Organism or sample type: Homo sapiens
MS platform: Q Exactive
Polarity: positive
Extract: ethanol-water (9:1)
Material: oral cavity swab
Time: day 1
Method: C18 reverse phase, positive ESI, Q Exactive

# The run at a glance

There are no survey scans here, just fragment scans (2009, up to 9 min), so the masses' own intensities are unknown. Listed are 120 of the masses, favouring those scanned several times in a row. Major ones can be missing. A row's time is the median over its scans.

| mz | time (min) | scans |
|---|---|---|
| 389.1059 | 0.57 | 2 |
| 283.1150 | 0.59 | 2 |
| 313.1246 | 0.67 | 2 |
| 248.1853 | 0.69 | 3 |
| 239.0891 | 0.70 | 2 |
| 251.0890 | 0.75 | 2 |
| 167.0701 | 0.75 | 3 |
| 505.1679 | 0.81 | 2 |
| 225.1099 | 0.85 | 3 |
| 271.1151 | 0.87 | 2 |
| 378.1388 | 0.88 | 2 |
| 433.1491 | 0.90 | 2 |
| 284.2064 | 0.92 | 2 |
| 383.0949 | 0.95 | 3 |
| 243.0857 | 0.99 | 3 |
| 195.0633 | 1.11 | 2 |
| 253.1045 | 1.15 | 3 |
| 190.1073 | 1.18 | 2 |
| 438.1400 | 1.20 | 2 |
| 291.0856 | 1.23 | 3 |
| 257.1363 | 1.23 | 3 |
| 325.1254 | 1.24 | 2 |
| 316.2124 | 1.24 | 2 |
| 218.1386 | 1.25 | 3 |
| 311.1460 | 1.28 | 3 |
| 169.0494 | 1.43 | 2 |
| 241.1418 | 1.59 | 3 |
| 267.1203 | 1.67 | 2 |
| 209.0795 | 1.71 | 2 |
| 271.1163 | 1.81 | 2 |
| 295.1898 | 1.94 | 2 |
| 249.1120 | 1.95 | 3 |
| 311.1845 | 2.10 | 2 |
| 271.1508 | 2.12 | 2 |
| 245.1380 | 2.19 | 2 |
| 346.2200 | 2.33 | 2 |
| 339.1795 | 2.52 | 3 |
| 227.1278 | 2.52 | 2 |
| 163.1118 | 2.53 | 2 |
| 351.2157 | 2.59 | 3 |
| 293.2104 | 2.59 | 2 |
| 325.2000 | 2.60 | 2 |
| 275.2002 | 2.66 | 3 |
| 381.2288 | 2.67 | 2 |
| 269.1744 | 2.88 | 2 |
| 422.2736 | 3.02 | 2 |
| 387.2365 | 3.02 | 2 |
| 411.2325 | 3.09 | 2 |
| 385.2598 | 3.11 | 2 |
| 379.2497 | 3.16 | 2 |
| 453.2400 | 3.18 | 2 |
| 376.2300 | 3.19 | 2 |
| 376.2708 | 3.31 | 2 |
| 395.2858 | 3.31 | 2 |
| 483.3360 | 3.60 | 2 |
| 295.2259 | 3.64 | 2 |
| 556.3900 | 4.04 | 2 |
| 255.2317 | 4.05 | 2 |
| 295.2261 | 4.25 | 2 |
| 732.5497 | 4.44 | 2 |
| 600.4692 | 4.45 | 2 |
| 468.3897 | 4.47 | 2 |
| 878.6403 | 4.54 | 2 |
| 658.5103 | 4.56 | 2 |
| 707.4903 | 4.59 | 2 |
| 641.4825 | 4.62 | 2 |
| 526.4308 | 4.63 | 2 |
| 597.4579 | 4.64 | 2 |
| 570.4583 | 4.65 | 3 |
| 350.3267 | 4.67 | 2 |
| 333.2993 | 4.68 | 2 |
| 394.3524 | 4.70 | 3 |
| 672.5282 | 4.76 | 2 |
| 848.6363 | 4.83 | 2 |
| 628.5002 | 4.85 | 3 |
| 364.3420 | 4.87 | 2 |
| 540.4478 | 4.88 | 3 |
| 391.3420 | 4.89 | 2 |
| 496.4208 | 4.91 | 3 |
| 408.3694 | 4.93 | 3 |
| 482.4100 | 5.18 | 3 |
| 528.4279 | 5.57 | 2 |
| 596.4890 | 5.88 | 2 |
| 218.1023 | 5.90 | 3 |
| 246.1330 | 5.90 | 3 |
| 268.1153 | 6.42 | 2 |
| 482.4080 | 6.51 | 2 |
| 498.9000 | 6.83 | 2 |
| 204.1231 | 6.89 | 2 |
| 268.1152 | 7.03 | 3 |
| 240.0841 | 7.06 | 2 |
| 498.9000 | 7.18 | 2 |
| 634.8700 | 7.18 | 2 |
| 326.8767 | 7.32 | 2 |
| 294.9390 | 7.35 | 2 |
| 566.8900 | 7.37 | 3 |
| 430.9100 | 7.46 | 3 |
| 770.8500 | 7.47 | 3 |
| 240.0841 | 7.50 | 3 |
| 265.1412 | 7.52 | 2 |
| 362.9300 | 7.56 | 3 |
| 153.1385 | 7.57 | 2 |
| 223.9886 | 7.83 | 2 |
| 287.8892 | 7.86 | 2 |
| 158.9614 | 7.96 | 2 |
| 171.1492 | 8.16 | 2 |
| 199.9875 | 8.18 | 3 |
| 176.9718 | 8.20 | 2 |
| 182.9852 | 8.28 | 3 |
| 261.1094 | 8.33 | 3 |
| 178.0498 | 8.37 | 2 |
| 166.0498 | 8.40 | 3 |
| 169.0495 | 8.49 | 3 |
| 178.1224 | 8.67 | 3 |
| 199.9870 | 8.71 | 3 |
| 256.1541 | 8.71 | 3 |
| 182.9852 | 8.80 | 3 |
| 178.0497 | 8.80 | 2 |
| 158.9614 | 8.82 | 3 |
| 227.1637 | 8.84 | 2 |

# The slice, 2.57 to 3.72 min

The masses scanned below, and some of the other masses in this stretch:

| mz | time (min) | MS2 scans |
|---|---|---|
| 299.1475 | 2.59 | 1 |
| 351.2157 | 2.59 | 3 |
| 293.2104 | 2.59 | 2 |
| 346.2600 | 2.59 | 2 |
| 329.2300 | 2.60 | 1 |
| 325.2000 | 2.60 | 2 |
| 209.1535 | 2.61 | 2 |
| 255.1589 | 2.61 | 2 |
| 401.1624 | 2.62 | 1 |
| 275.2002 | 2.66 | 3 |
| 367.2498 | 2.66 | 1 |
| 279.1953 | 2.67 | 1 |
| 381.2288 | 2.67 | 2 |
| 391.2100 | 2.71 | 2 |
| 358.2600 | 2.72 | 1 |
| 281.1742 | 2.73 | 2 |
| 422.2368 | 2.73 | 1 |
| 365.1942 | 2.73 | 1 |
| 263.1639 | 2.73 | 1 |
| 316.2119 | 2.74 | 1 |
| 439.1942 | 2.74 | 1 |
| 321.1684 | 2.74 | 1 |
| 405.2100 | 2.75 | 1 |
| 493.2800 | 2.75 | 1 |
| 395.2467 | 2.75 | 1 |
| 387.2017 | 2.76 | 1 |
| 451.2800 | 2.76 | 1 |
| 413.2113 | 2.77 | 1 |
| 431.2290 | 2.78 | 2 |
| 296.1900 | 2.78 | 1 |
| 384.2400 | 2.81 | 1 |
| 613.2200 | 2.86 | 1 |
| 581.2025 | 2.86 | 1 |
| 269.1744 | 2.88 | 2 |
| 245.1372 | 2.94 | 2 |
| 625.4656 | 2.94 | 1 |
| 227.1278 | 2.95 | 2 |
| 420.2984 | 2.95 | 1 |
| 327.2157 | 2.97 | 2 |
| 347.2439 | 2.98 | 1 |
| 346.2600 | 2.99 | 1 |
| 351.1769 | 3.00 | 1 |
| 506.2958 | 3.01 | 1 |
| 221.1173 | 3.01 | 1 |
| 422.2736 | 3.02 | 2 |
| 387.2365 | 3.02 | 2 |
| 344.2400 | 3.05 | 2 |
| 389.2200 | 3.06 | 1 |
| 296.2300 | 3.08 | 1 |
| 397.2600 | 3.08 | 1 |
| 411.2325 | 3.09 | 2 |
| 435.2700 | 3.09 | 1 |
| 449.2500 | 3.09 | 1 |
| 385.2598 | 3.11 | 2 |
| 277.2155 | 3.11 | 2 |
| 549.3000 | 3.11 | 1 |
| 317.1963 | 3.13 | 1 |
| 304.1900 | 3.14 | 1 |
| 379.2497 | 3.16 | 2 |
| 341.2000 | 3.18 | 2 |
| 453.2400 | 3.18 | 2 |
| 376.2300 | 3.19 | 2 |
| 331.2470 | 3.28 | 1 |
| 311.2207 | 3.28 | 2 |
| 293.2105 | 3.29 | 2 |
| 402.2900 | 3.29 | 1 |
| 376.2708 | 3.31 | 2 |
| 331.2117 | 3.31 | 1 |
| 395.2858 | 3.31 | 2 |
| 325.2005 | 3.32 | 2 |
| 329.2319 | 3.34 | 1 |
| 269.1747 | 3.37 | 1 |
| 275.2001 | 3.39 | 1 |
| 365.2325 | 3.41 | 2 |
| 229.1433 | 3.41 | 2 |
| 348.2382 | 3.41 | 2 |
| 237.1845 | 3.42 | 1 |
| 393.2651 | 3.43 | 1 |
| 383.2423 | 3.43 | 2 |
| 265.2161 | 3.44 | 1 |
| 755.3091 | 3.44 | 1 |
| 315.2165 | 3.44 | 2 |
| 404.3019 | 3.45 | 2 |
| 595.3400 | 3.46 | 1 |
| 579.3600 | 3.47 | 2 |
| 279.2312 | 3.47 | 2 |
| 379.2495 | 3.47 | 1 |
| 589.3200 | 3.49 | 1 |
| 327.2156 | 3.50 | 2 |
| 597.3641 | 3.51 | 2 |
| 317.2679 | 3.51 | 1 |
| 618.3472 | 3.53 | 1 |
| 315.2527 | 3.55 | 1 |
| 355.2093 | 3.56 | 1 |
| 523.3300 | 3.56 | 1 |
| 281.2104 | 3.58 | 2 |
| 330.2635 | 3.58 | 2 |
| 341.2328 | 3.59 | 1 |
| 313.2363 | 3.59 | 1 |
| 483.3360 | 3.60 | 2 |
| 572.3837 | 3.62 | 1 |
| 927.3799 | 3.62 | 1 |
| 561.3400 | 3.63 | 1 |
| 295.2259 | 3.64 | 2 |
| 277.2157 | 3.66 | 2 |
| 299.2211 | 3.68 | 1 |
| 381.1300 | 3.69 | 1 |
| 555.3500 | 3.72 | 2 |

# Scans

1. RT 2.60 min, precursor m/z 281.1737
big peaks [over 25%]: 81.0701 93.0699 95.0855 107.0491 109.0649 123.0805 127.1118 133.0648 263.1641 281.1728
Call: Composition C16H25O4+; not identified further. This scan alone may not settle the call. (p = 0.94).
Peaks: 281.1728: C16H25O4+ precursor; 263.1641: C16H23O3+; 133.0648: C9H9O+; 127.1118: C8H15O+; 109.0649: C7H9O+; 107.0491: C7H7O+; 95.0855: C7H11+; 93.0699: C7H9+; 81.0701: C6H9+

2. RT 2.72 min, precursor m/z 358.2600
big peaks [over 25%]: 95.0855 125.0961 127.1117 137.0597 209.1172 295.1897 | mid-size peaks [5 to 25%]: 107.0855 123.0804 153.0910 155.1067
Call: Likely formula C19H32O5 ([M+NH4]+, ion C19H36NO5+). This scan alone may not settle the call. (p = 0.80).
Peaks: 295.1897: C17H27O4+; 155.1067: C9H15O2+; 153.0910: C9H13O2+; 137.0597: C8H9O2+; 127.1117: C8H15O+; 107.0855: C8H11+; 95.0855: C7H11+

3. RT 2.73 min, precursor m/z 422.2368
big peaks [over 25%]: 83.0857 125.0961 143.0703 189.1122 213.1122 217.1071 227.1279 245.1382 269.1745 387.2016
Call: Ion formula probably C19H36NO9+.
Peaks: 387.2016: C19H31O8+; 269.1745: C15H25O4+; 245.1382: C12H21O5+; 227.1279: C12H19O4+; 217.1071: C10H17O5+; 213.1122: C11H17O4+; 189.1122: C9H17O4+; 143.0703: C7H11O3+; 83.0857: C6H11+

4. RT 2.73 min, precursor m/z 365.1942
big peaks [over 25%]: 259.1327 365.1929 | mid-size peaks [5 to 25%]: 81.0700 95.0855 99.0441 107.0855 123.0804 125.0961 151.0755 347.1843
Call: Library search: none. Ranked ion formulas (unconfirmed): C20H29O6+ 0.86. Top candidate: [M+H]+ of C20H28O6. Under C20H29O6+: fragment formulas: 347.1843 C20H27O5+, 259.1327 C16H19O3+, 151.0755 C9H11O2+, 107.0855 C8H11+, 99.0441 C5H7O2+, 95.0855 C7H11+, 81.0700 C6H9+. Neutral losses: H2O to 347.1843.

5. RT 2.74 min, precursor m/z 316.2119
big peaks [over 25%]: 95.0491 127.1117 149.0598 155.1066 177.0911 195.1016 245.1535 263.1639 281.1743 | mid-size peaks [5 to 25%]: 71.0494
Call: Likely formula C16H26O5 ([M+NH4]+, ion C16H30NO5+). (p = 0.77).
Peaks: 281.1743: C16H25O4+; 263.1639: C16H23O3+; 245.1535: C16H21O2+; 155.1066: C9H15O2+; 149.0598: C9H9O2+; 127.1117: C8H15O+; 95.0491: C6H7O+; 71.0494: C4H7O+

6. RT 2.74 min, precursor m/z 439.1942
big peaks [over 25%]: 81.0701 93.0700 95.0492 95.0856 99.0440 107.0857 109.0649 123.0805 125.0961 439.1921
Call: Likely formula C20H32O9 ([M+Na]+, ion C20H32NaO9+). This scan alone may not settle the call. (p = 0.84).
Peaks: 439.1921: C20H32NaO9+ precursor; 109.0649: C7H9O+; 107.0857: C8H11+; 99.0440: C5H7O2+; 95.0856: C7H11+; 95.0492: C6H7O+; 93.0700: C7H9+; 81.0701: C6H9+

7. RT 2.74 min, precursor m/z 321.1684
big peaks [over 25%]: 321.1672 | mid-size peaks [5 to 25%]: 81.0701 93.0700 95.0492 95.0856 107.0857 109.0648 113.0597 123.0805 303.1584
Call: Elutes with scan 5, and the two masses fit one molecule, C16H26O5, as [M+NH4]+ there and [M+Na]+ here. Going by this scan only: Likely formula C18H24O5 ([M+H]+, ion C18H25O5+). (p = 0.71).
Peaks: 321.1672: C18H25O5+ precursor; 303.1584: C18H23O4+; 113.0597: C6H9O2+; 109.0648: C7H9O+; 107.0857: C8H11+; 95.0856: C7H11+; 95.0492: C6H7O+; 93.0700: C7H9+; 81.0701: C6H9+

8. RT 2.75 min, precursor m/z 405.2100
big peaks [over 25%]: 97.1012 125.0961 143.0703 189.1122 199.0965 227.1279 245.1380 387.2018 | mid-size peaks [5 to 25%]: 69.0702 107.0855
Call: Ion formula probably C19H33O9+.
Peaks: 387.2018: C19H31O8+; 245.1380: C12H21O5+; 227.1279: C12H19O4+; 199.0965: C10H15O4+; 189.1122: C9H17O4+; 143.0703: C7H11O3+; 107.0855: C8H11+; 97.1012: C7H13+; 69.0702: C5H9+

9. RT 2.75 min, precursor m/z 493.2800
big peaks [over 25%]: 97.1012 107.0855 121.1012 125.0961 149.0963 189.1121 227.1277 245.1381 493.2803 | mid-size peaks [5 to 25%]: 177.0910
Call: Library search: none. Ranked ion formulas (unconfirmed): C27H41O8+ 0.38. By mass alone: 107.0855 C8H11+, 97.1012 C7H13+.

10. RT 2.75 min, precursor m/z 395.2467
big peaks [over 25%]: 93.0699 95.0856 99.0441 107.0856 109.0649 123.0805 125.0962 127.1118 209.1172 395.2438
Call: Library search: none. Ranked ion formulas (unconfirmed): C19H39O6S+ 0.34. By mass alone: 107.0856 C8H11+, 95.0856 C7H11+, 93.0699 C7H9+.

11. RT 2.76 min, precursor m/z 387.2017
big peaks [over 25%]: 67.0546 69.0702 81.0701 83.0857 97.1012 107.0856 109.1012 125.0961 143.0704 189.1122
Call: Likely formula C19H30O8 ([M+H]+, ion C19H31O8+). (p = 0.76).
Peaks: 189.1122: C9H17O4+; 143.0704: C7H11O3+; 109.1012: C8H13+; 107.0856: C8H11+; 97.1012: C7H13+; 83.0857: C6H11+; 81.0701: C6H9+; 69.0702: C5H9+; 67.0546: C5H7+

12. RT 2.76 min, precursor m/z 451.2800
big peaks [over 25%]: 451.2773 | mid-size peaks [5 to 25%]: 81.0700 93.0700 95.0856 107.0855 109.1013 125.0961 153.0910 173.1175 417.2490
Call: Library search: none. Ranked ion formulas (unconfirmed): C24H39N2O6+ 0.24. By mass alone: 109.1013 C8H13+, 107.0855 C8H11+, 95.0856 C7H11+, 93.0700 C7H9+, 81.0700 C6H9+.

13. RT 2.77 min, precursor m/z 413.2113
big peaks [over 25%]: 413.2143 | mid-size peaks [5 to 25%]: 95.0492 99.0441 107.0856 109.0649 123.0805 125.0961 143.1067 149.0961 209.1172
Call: Ion formula probably C19H34NaO8+. This scan alone may not settle the call. (p = 0.73).
Peaks: 413.2143: C19H34NaO8+ precursor; 209.1172: C12H17O3+; 149.0961: C10H13O+; 143.1067: C8H15O2+; 109.0649: C7H9O+; 107.0856: C8H11+; 99.0441: C5H7O2+; 95.0492: C6H7O+

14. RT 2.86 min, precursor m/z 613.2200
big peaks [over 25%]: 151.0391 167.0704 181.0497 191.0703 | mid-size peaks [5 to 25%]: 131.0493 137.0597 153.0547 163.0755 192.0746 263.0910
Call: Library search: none. Ranked ion formulas (unconfirmed): C22H37N4O16+ 0.09.

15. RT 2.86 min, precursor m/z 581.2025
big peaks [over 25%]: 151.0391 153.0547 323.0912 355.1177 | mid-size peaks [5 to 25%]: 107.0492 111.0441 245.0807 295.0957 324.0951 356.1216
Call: Ion formula probably C31H33O11+. (p = 0.79).
Peaks: 355.1177: C20H19O6+; 323.0912: C19H15O5+; 295.0957: C18H15O4+; 245.0807: C14H13O4+; 153.0547: C8H9O3+; 151.0391: C8H7O3+; 111.0441: C6H7O2+; 107.0492: C7H7O+

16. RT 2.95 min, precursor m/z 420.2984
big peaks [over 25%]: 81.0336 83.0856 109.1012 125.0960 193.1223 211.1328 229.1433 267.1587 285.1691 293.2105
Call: Likely formula C21H38O7 ([M+NH4]+, ion C21H42NO7+). (p = 0.99). Likely class: Fatty Acyls.
Peaks: 293.2105: C18H29O3+; 229.1433: C12H21O4+; 211.1328: C12H19O3+; 193.1223: C12H17O2+; 109.1012: C8H13+; 83.0856: C6H11+; 81.0336: C5H5O+

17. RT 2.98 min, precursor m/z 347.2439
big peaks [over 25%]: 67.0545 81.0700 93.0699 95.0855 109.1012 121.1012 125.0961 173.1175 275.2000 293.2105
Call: Likely formula C18H34O6 ([M+H]+, ion C18H35O6+). (p = 0.94).
Peaks: 293.2105: C18H29O3+; 275.2000: C18H27O2+; 173.1175: C9H17O3+; 109.1012: C8H13+; 95.0855: C7H11+; 93.0699: C7H9+; 81.0700: C6H9+; 67.0545: C5H7+

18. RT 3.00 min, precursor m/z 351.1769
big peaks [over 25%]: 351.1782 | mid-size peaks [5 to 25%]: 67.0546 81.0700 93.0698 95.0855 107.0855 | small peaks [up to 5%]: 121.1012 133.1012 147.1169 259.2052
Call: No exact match. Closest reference: a known compound, CC(=O)OC1C(O)C(C)(O)C(C=CC(=O)O)C2(C)CCCC(C)(C)C12 ([M+Na]+ 377.1935), shifted by -26.0157 (-C2H2). 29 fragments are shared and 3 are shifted. That gives C17H28O6 ([M+Na]+). Treat the relationship as a lead only.
Peaks: 351.1782: C17H28NaO6+ precursor; 147.1169: C11H15+; 107.0855: C8H11+; 95.0855: C7H11+; 93.0698: C7H9+; 81.0700: C6H9+; 67.0546: C5H7+

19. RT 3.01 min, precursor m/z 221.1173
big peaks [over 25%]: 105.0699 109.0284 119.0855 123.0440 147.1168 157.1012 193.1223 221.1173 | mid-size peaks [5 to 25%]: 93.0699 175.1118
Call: Composition C13H17O3+; not identified further. (p = 1.00).
Peaks: 221.1173: C13H17O3+ precursor; 193.1223: C12H17O2+; 175.1118: C12H15O+; 157.1012: C12H13+; 147.1168: C11H15+; 123.0440: C7H7O2+; 119.0855: C9H11+; 109.0284: C6H5O2+; 105.0699: C8H9+; 93.0699: C7H9+

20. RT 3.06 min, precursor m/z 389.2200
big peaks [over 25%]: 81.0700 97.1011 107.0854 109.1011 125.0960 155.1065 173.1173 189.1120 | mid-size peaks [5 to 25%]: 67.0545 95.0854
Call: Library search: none. Formula: undetermined. By mass alone: 109.1011 C8H13+, 107.0854 C8H11+, 97.1011 C7H13+, 95.0854 C7H11+, 81.0700 C6H9+, 67.0545 C5H7+.

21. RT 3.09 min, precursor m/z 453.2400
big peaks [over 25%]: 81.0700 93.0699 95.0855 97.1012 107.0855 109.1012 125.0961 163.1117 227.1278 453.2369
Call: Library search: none. Formula: undetermined. By mass alone: 109.1012 C8H13+, 107.0855 C8H11+, 97.1012 C7H13+, 95.0855 C7H11+, 93.0699 C7H9+, 81.0700 C6H9+.

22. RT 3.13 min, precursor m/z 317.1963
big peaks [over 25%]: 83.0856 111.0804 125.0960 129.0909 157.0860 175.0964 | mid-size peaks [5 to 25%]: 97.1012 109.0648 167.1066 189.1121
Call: Likely formula C16H28O6 ([M+H]+, ion C16H29O6+). (p = 0.93).
Possible structures for C16H28O6 [M+H]+ (probability): O=C(O)CCCCCCCOC(=O)CCCCCCC(=O)O (in silico), p=0.14; CCC(CCCC(=O)O)COC(=O)CCCCCCC(=O)O (in silico), p=0.04; something else, p=0.82
Peaks: 189.1121: C9H17O4+; 175.0964: C8H15O4+; 167.1066: C10H15O2+; 157.0860: C8H13O3+; 129.0909: C7H13O2+; 111.0804: C7H11O+; 109.0648: C7H9O+; 97.1012: C7H13+; 83.0856: C6H11+

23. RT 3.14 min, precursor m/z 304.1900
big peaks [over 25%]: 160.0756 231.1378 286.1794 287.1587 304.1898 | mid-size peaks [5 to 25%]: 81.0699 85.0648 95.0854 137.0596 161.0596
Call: Composition C18H26NO3+; not identified further. (p = 0.98).
Peaks: 304.1898: C18H26NO3+ precursor; 286.1794: C18H24NO2+; 231.1378: C15H19O2+; 161.0596: C10H9O2+; 160.0756: C10H10NO+; 137.0596: C8H9O2+; 95.0854: C7H11+; 85.0648: C5H9O+; 81.0699: C6H9+

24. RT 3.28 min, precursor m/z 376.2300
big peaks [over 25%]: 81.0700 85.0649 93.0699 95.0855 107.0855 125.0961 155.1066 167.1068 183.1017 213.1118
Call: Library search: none. Ranked ion formulas (unconfirmed): C18H34NO7+ 0.32. By mass alone: 107.0855 C8H11+, 95.0855 C7H11+, 93.0699 C7H9+, 81.0700 C6H9+.

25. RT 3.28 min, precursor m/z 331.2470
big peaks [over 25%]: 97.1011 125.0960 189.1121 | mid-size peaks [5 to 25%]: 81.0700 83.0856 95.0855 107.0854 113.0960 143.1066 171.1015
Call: Likely formula C18H34O5 ([M+H]+, ion C18H35O5+). (p = 0.97).
Peaks: 189.1121: C9H17O4+; 171.1015: C9H15O3+; 143.1066: C8H15O2+; 113.0960: C7H13O+; 107.0854: C8H11+; 97.1011: C7H13+; 95.0855: C7H11+; 83.0856: C6H11+; 81.0700: C6H9+

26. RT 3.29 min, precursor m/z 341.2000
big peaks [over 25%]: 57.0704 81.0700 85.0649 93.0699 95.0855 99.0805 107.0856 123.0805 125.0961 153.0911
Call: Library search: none. Ranked ion formulas (unconfirmed): C16H29N4O2S+ 0.11. By mass alone: 107.0856 C8H11+, 95.0855 C7H11+, 93.0699 C7H9+, 81.0700 C6H9+, 57.0704 C4H9+.

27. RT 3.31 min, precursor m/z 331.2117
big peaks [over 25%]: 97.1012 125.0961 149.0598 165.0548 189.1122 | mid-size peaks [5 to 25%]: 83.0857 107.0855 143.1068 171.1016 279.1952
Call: Likely formula C17H30O6 ([M+H]+, ion C17H31O6+). (p = 0.94).
Possible structures for C17H30O6 [M+H]+ (probability): O=C(O)CCCCCCCOC(=O)CCCCCCCC(=O)O (in silico), p=0.10; something else, p=0.90
Peaks: 189.1122: C9H17O4+; 171.1016: C9H15O3+; 165.0548: C9H9O3+; 149.0598: C9H9O2+; 143.1068: C8H15O2+; 107.0855: C8H11+; 97.1012: C7H13+; 83.0857: C6H11+

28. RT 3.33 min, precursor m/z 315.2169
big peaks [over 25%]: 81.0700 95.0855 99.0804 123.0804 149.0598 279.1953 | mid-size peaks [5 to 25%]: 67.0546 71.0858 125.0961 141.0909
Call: Likely formula C17H30O5 ([M+H]+, ion C17H31O5+). (p = 0.79).
Peaks: 279.1953: C17H27O3+; 149.0598: C9H9O2+; 141.0909: C8H13O2+; 99.0804: C6H11O+; 95.0855: C7H11+; 81.0700: C6H9+; 71.0858: C5H11+; 67.0546: C5H7+

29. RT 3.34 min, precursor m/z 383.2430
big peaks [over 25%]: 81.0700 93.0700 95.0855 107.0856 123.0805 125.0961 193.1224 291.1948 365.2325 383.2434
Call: Likely formula C21H34O6 ([M+H]+, ion C21H35O6+). This scan alone may not settle the call. (p = 0.74).
Peaks: 383.2434: C21H35O6+ precursor; 365.2325: C21H33O5+; 291.1948: C18H27O3+; 193.1224: C12H17O2+; 107.0856: C8H11+; 95.0855: C7H11+; 93.0700: C7H9+; 81.0700: C6H9+

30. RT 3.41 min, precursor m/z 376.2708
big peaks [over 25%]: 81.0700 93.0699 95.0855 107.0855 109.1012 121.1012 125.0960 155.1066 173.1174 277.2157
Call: Likely formula C19H34O6 ([M+NH4]+, ion C19H38NO6+). This scan alone may not settle the call. (p = 0.77).
Peaks: 277.2157: C18H29O2+; 173.1174: C9H17O3+; 155.1066: C9H15O2+; 109.1012: C8H13+; 107.0855: C8H11+; 95.0855: C7H11+; 93.0699: C7H9+; 81.0700: C6H9+

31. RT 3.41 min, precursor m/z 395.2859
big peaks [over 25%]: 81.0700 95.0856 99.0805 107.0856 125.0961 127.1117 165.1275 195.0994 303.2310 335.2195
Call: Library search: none. Formula: undetermined. By mass alone: 107.0856 C8H11+, 95.0856 C7H11+, 81.0700 C6H9+.

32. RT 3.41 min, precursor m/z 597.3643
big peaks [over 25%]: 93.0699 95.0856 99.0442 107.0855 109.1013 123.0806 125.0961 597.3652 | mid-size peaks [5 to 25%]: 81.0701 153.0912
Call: Ion formula probably C32H53O10+. Another ion of the same compound would help confirm this. (p = 0.54).
Peaks: 597.3652: C32H53O10+ precursor; 153.0912: C9H13O2+; 109.1013: C8H13+; 107.0855: C8H11+; 99.0442: C5H7O2+; 95.0856: C7H11+; 93.0699: C7H9+; 81.0701: C6H9+

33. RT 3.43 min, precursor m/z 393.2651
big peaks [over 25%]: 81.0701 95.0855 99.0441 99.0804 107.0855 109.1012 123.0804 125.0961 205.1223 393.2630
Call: Composition C23H37O5+; not identified further. (p = 0.98).
Peaks: 393.2630: C23H37O5+ precursor; 205.1223: C13H17O2+; 109.1012: C8H13+; 107.0855: C8H11+; 99.0804: C6H11O+; 99.0441: C5H7O2+; 95.0855: C7H11+; 81.0701: C6H9+

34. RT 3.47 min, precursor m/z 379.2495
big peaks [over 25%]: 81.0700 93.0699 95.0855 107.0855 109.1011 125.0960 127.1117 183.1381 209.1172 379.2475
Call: Likely formula C22H34O5 ([M+H]+, ion C22H35O5+). (p = 0.81).
Peaks: 379.2475: C22H35O5+ precursor; 209.1172: C12H17O3+; 183.1381: C11H19O2+; 127.1117: C8H15O+; 109.1011: C8H13+; 107.0855: C8H11+; 95.0855: C7H11+; 93.0699: C7H9+; 81.0700: C6H9+

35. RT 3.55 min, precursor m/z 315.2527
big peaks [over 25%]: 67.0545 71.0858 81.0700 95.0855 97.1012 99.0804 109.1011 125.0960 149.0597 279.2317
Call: Likely formula C18H34O4 ([M+H]+, ion C18H35O4+). (p = 0.95). Likely class: Fatty Acyls.
Peaks: 279.2317: C18H31O2+; 109.1011: C8H13+; 99.0804: C6H11O+; 97.1012: C7H13+; 95.0855: C7H11+; 81.0700: C6H9+; 71.0858: C5H11+; 67.0545: C5H7+

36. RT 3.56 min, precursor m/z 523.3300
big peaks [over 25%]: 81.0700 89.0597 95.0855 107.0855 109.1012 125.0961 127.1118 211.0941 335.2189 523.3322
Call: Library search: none. Formula: undetermined. By mass alone: 109.1012 C8H13+, 107.0855 C8H11+, 95.0855 C7H11+, 89.0597 C4H9O2+, 81.0700 C6H9+. Commonly read as 89.0597 (polyethylene glycol unit), though other structures fit.

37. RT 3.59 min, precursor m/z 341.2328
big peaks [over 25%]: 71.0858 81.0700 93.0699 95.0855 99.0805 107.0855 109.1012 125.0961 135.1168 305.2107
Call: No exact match. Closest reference: FA 18:3;O ([M+H]+ 295.2268), shifted by +46.0055 (+CH2O2). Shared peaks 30, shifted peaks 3. That gives C19H32O5 ([M+H]+). The formula is firmer than the structure.
Peaks: 135.1168: C10H15+; 109.1012: C8H13+; 107.0855: C8H11+; 99.0805: C6H11O+; 95.0855: C7H11+; 93.0699: C7H9+; 81.0700: C6H9+; 71.0858: C5H11+

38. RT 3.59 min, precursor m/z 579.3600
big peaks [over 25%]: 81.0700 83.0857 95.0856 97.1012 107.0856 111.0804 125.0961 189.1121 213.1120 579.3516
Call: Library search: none. Formula: undetermined. By mass alone: 107.0856 C8H11+, 97.1012 C7H13+, 95.0856 C7H11+, 83.0857 C6H11+, 81.0700 C6H9+.

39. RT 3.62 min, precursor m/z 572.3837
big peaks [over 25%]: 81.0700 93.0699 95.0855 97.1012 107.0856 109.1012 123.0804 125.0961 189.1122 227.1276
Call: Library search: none. Formula: undetermined. By mass alone: 109.1012 C8H13+, 107.0856 C8H11+, 97.1012 C7H13+, 95.0855 C7H11+, 93.0699 C7H9+, 81.0700 C6H9+.

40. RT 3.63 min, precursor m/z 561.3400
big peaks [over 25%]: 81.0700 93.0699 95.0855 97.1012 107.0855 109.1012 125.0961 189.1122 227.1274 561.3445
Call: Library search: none. Ranked ion formulas (unconfirmed): C32H49O8+ 0.30. By mass alone: 109.1012 C8H13+, 107.0855 C8H11+, 97.1012 C7H13+, 95.0855 C7H11+, 93.0699 C7H9+, 81.0700 C6H9+.

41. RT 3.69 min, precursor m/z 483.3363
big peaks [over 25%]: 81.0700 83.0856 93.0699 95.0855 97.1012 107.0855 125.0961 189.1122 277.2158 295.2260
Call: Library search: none. Formula: undetermined. By mass alone: 107.0855 C8H11+, 97.1012 C7H13+, 95.0855 C7H11+, 93.0699 C7H9+, 83.0856 C6H11+, 81.0700 C6H9+.

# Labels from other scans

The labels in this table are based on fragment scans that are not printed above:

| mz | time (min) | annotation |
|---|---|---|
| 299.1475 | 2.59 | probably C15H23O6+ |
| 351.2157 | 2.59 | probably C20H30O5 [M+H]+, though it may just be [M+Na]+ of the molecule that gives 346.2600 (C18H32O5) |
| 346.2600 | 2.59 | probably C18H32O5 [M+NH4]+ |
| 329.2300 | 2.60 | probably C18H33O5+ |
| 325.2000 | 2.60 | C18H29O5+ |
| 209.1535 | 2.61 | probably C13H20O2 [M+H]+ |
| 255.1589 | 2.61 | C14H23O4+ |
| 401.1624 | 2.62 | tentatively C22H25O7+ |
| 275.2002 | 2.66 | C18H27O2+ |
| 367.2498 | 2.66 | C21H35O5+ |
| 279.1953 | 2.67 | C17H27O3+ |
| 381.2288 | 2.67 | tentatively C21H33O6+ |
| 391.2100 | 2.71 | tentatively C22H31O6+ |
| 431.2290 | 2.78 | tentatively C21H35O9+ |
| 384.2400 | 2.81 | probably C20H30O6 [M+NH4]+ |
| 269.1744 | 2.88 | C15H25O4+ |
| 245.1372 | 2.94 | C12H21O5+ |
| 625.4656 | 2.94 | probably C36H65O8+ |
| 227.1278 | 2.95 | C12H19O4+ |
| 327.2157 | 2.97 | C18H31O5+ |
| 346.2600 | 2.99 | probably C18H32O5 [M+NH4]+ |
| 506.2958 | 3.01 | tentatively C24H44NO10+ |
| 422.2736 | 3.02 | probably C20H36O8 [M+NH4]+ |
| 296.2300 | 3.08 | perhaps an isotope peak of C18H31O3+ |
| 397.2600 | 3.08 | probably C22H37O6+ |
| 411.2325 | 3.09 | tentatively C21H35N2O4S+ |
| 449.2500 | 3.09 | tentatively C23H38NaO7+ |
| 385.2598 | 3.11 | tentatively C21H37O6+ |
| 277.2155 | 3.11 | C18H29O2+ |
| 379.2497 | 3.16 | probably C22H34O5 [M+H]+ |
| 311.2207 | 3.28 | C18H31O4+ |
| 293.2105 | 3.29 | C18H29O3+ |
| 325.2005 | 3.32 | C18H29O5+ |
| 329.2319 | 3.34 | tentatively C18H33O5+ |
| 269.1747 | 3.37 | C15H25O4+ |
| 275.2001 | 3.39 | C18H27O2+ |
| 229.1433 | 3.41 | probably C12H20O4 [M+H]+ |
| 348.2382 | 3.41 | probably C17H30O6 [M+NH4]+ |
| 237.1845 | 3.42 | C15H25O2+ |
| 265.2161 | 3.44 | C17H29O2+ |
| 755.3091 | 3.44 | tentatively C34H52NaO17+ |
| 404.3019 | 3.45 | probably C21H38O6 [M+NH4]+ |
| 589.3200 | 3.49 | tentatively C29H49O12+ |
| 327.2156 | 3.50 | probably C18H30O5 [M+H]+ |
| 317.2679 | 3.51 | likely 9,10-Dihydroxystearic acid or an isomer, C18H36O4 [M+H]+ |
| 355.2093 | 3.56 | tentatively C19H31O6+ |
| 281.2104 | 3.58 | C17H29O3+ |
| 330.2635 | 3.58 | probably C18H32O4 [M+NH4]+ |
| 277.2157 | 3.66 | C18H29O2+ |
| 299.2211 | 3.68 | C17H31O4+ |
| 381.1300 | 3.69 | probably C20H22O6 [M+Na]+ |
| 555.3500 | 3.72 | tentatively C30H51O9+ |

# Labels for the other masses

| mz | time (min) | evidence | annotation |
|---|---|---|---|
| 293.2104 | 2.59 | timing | probably [M+H-2H2O]+ of the molecule that gives 346.2600 (C18H32O5) |
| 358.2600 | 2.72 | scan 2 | probably C19H32O5 [M+NH4]+ |
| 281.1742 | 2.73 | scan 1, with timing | probably [M+H-H2O]+ of the molecule that gives 316.2119 (C16H26O5) |
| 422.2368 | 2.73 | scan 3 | tentatively C19H36NO9+ |
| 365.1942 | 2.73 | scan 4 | unknown |
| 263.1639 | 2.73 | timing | probably [M+H-2H2O]+ of the molecule that gives 316.2119 (C16H26O5) |
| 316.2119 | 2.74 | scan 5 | probably C16H26O5 [M+NH4]+ |
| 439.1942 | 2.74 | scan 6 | probably C20H32O9 [M+Na]+ |
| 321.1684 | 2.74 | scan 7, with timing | probably C18H24O5 [M+H]+, though it may just be [M+Na]+ of the molecule that gives 316.2119 (C16H26O5) |
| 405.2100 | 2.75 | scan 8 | tentatively C19H33O9+ |
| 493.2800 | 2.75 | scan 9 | unknown |
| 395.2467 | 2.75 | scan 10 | unknown |
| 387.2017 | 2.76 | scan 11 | probably C19H30O8 [M+H]+ |
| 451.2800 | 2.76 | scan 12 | unknown |
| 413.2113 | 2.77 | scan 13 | tentatively C19H34NaO8+ |
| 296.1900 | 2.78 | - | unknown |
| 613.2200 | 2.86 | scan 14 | unknown |
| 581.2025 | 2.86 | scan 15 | tentatively C31H33O11+ |
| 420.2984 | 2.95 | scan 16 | probably C21H38O7 [M+NH4]+ |
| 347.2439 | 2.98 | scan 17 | probably C18H34O6 [M+H]+ |
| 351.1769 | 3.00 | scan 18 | probably C17H28O6 [M+Na]+ |
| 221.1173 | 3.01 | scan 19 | C13H17O3+ |
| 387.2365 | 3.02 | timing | probably [M+H-H2O]+ of the molecule that gives 422.2736 (C20H36O8) |
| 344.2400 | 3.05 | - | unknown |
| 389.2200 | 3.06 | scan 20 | unknown |
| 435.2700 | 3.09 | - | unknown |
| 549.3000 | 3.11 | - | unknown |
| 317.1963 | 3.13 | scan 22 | probably C16H28O6 [M+H]+ |
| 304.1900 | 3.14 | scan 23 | C18H26NO3+ |
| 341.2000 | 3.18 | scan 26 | unknown |
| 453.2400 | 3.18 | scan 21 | unknown |
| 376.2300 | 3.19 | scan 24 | unknown |
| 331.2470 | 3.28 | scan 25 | probably C18H34O5 [M+H]+ |
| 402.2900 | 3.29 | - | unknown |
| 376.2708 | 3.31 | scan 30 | probably C19H34O6 [M+NH4]+ |
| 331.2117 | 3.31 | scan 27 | probably C17H30O6 [M+H]+ |
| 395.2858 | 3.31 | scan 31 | unknown |
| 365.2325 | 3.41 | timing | probably [M+H-H2O]+ of the molecule that gives 383.2423 (C21H34O6) |
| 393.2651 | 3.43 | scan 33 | C23H37O5+ |
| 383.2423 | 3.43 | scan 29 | probably C21H34O6 [M+H]+ |
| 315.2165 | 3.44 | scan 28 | probably C17H30O5 [M+H]+ |
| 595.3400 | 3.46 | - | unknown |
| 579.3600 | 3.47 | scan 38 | unknown |
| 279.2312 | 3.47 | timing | probably [M+H-2H2O]+ of the molecule that gives 315.2527 (C18H34O4) |
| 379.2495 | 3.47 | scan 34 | probably C22H34O5 [M+H]+ |
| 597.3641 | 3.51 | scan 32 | tentatively C32H53O10+ |
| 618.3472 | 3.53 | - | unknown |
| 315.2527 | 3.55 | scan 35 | probably C18H34O4 [M+H]+ |
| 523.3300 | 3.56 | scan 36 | unknown |
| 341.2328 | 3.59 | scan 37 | probably C19H32O5 [M+H]+ |
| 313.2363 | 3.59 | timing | probably [M+H]+ of the molecule that gives 330.2635 (C18H32O4) |
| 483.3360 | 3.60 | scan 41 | unknown |
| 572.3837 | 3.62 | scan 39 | unknown |
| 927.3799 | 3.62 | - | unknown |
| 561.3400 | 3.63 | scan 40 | unknown |
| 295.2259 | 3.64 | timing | probably [M+H-H2O]+ of the molecule that gives 330.2635 (C18H32O4) |

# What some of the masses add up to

- At 2.59 min, 2 masses probably come from one molecule, C18H32O5: 346.2600 [M+NH4]+ and 293.2104 [M+H-2H2O]+.
- At 2.74 min, 3 masses probably come from one molecule, C16H26O5: 316.2119 [M+NH4]+, 281.1742 [M+H-H2O]+ and 263.1639 [M+H-2H2O]+.
- At 3.02 min, 2 masses probably come from one molecule, C20H36O8: 422.2736 [M+NH4]+ and 387.2365 [M+H-H2O]+.
- At 3.43 min, 2 masses probably come from one molecule, C21H34O6: 383.2423 [M+H]+ and 365.2325 [M+H-H2O]+.
- At 3.55 min, 2 masses probably come from one molecule, C18H34O4: 315.2527 [M+H]+ and 279.2312 [M+H-2H2O]+.
- At 3.58 min, 3 masses probably come from one molecule, C18H32O4: 330.2635 [M+NH4]+, 313.2363 [M+H]+ and 295.2259 [M+H-H2O]+.